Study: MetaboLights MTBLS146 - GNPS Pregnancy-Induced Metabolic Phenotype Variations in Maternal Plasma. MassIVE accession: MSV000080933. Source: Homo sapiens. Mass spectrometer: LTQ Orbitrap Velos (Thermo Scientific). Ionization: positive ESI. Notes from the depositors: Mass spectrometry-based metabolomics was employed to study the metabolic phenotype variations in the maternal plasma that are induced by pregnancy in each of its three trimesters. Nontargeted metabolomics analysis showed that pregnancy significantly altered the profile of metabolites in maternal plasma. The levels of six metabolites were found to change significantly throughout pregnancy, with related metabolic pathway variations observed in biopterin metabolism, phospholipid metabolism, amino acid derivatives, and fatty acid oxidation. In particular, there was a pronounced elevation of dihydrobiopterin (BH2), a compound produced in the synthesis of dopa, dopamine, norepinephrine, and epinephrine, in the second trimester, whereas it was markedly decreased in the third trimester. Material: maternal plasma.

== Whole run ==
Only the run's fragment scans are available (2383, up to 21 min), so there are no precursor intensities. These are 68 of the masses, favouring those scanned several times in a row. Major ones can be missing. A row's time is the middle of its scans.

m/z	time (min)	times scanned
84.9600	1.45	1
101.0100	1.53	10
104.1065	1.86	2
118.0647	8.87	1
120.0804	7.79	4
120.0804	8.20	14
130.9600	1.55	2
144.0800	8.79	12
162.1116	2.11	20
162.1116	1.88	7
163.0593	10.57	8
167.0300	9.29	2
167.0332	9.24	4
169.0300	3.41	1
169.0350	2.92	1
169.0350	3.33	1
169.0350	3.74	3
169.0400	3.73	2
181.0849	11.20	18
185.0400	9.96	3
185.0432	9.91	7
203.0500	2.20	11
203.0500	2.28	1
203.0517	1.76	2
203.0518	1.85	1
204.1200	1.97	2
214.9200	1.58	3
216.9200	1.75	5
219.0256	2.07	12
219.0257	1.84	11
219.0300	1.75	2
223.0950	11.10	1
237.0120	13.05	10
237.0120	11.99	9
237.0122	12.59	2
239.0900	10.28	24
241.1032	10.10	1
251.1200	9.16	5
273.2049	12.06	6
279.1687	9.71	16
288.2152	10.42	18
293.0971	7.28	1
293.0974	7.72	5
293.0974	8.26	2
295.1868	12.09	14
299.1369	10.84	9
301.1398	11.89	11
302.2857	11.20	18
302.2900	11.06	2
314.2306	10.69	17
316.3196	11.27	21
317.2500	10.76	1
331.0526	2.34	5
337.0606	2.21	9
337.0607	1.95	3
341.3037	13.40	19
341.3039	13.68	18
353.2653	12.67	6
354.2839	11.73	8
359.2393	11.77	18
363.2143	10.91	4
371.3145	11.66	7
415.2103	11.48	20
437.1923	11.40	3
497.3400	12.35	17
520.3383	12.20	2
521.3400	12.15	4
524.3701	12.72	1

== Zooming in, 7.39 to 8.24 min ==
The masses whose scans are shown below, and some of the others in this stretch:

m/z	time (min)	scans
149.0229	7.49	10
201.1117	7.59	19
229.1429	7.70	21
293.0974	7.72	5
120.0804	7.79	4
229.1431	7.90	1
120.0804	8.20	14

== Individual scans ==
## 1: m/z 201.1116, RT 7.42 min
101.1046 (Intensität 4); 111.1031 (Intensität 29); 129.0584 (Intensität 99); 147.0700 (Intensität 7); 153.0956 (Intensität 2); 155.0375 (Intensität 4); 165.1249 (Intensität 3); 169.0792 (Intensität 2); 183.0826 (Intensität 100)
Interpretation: Ion formula probably C10H17O4+. This scan alone may not settle the call. Much of the strong signal is not assigned to this ion.

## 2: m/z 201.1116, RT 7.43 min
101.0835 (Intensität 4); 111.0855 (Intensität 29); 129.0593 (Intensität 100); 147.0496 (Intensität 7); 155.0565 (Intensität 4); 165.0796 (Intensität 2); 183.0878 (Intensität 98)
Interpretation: Ion formula probably C10H17O4+. This scan alone may not settle the call. Much of the strong signal is not assigned to this ion.

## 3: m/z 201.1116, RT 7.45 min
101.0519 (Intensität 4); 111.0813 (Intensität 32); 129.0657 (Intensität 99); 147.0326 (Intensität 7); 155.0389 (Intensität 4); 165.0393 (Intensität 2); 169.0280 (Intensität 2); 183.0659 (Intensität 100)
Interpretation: Ion formula probably C10H17O4+. This scan alone may not settle the call. Much of the strong signal is not assigned to this ion.

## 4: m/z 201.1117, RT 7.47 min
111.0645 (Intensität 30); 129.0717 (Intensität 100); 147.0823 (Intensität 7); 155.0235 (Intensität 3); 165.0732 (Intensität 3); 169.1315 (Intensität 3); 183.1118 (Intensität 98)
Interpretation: Ion formula probably C10H17O4+. This scan alone may not settle the call. Much of the strong signal is not assigned to this ion.

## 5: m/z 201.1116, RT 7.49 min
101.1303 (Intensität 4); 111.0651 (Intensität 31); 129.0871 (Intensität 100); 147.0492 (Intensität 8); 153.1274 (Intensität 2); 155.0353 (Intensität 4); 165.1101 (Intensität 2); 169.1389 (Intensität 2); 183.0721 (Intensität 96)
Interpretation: Ion formula probably C10H17O4+. This scan alone may not settle the call. Much of the strong signal is not assigned to this ion.

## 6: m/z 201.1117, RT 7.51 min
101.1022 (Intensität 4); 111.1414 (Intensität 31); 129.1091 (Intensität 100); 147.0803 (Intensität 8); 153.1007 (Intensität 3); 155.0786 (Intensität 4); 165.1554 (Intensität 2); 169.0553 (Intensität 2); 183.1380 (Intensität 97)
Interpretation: Ion formula probably C10H17O4+. This scan alone may not settle the call. Much of the strong signal is not assigned to this ion.

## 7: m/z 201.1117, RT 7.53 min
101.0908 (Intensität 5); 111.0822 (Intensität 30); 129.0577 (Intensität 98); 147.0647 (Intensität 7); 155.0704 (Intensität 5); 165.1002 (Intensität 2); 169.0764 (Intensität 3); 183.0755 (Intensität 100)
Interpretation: Ion formula probably C10H17O4+. This scan alone may not settle the call. Much of the strong signal is not assigned to this ion.

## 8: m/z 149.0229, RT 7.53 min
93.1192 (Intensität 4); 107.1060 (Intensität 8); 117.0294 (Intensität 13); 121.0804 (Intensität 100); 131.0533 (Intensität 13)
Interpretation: Ion formula probably C8H5O3+. This scan alone may not settle the call. Much of the strong signal is not assigned to this ion.

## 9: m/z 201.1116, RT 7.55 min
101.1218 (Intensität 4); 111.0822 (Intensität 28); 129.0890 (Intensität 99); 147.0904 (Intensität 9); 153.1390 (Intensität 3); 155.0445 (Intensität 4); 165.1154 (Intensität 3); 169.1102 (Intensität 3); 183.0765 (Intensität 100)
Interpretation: Ion formula probably C10H17O4+. This scan alone may not settle the call. Much of the strong signal is not assigned to this ion.

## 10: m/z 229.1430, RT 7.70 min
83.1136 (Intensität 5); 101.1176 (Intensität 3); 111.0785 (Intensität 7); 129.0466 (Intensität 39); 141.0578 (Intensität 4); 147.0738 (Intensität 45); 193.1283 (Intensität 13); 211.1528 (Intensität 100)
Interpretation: Ion formula probably C12H21O4+. This scan alone may not settle the call. Much of the strong signal is not assigned to this ion.

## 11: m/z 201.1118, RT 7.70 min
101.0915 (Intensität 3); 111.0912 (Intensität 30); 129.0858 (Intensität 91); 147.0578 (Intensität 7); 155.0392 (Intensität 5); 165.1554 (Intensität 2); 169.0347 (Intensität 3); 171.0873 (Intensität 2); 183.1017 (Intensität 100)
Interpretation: Ion formula probably C10H17O4+. This scan alone may not settle the call. Much of the strong signal is not assigned to this ion.

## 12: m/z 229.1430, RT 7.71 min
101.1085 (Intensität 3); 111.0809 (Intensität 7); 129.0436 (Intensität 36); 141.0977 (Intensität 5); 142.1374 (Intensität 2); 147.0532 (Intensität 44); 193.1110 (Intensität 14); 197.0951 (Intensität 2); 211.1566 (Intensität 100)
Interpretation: Ion formula C12H21O4+; adduct and structure open. This scan alone may not settle the call. Much of the strong signal is not assigned to this ion.

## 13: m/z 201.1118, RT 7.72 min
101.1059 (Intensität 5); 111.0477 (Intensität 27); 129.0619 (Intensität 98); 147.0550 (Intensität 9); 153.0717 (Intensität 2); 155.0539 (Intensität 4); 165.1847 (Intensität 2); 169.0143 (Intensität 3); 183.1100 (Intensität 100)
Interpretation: Ion formula probably C10H17O4+. This scan alone may not settle the call. Much of the strong signal is not assigned to this ion.

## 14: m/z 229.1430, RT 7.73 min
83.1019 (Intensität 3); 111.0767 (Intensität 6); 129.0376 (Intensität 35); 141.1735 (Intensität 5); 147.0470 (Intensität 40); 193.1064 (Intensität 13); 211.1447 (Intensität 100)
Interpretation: Ion formula probably C12H21O4+. This scan alone may not settle the call. Much of the strong signal is not assigned to this ion.

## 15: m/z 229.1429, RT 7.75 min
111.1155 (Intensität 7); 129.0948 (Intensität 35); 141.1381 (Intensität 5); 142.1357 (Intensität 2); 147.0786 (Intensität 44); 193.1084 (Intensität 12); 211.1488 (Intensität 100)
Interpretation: Ion formula probably C12H21O4+. This scan alone may not settle the call. Much of the strong signal is not assigned to this ion.

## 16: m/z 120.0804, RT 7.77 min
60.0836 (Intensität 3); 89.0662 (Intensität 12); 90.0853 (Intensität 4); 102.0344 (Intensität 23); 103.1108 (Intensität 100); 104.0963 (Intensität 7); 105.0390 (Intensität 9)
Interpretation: Ion formula probably C8H10N+. This scan alone may not settle the call. Much of the strong signal is not assigned to this ion.

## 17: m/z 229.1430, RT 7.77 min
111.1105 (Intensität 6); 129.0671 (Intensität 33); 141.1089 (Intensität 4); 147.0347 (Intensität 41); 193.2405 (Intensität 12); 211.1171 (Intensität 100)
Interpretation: Ion formula probably C12H21O4+. This scan alone may not settle the call. Much of the strong signal is not assigned to this ion.

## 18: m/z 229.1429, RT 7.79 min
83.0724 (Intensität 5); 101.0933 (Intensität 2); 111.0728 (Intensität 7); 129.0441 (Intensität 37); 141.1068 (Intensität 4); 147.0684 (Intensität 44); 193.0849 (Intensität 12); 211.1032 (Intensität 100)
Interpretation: Ion formula C12H21O4+; adduct and structure open. This scan alone may not settle the call. Much of the strong signal is not assigned to this ion.

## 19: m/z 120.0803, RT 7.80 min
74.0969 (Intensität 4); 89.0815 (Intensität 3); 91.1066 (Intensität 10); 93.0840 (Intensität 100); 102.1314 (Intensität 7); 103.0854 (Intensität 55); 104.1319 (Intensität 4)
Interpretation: Ion formula C8H10N+; adduct and structure open. This scan alone may not settle the call. Much of the strong signal is not assigned to this ion.

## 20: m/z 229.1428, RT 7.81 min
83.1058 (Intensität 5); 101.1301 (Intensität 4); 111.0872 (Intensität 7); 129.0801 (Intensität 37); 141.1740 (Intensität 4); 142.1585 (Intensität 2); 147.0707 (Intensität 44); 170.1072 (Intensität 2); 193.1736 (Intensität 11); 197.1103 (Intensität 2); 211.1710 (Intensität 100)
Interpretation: Ion formula C12H21O4+; adduct and structure open. This scan alone may not settle the call. Much of the strong signal is not assigned to this ion.

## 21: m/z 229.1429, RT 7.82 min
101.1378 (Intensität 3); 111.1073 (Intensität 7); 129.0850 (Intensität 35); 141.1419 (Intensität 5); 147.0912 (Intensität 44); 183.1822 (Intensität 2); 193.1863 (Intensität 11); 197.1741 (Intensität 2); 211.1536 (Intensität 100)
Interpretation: Ion formula probably C12H21O4+. This scan alone may not settle the call. Much of the strong signal is not assigned to this ion.

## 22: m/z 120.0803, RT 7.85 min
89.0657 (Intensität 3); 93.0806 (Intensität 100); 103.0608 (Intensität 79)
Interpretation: Ion formula probably C8H10N+. Much of the strong signal is not assigned to this ion.

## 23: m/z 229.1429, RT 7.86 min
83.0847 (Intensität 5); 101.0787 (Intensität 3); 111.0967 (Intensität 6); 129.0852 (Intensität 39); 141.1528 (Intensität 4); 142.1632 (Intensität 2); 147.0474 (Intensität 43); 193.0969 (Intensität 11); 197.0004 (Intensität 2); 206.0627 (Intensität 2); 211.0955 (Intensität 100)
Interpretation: Ion formula probably C12H21O4+. This scan alone may not settle the call. Much of the strong signal is not assigned to this ion.

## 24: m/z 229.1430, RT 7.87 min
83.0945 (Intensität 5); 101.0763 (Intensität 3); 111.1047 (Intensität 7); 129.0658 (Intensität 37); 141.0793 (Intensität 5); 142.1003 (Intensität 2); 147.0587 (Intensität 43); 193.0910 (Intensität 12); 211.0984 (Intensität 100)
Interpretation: Ion formula probably C12H21O4+. This scan alone may not settle the call. Much of the strong signal is not assigned to this ion.

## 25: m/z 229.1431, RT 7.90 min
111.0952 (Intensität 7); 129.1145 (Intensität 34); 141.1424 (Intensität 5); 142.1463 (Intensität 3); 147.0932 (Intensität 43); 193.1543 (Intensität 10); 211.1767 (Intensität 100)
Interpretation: Ion formula probably C12H21O4+. This scan alone may not settle the call. Much of the strong signal is not assigned to this ion.

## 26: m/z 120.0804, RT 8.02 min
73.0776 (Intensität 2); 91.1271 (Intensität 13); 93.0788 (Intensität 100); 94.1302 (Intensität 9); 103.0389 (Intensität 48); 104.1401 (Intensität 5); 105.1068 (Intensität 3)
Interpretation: Ion formula probably C8H10N+. This scan alone may not settle the call. Much of the strong signal is not assigned to this ion.

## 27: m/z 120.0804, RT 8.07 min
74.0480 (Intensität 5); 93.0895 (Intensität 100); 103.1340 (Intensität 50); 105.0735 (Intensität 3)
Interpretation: Ion formula probably C8H10N+. This scan alone may not settle the call. Much of the strong signal is not assigned to this ion.

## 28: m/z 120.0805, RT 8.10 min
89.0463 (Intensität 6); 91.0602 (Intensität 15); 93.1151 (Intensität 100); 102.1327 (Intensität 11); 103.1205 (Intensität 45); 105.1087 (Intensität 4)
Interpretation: Ion formula probably C8H10N+. This scan alone may not settle the call. Much of the strong signal is not assigned to this ion.

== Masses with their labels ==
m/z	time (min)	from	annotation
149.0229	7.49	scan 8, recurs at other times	tentatively C8H5O3+ (the spectrum may be mixed) (perhaps background, or a peak's tail)
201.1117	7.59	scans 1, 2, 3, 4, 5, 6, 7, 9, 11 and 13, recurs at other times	tentatively C10H17O4+ (the spectrum may be mixed) (perhaps background, or a peak's tail)
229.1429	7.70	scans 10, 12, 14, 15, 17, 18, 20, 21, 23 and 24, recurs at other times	tentatively C12H21O4+ (the spectrum may be mixed) (perhaps background, or a peak's tail)
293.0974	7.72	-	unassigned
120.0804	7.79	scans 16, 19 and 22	tentatively C8H10N+ (the spectrum may be mixed)
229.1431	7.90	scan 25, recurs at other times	tentatively C12H21O4+ (the spectrum may be mixed) (perhaps background, or a peak's tail)
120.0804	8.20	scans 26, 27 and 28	tentatively C8H10N+ (the spectrum may be mixed)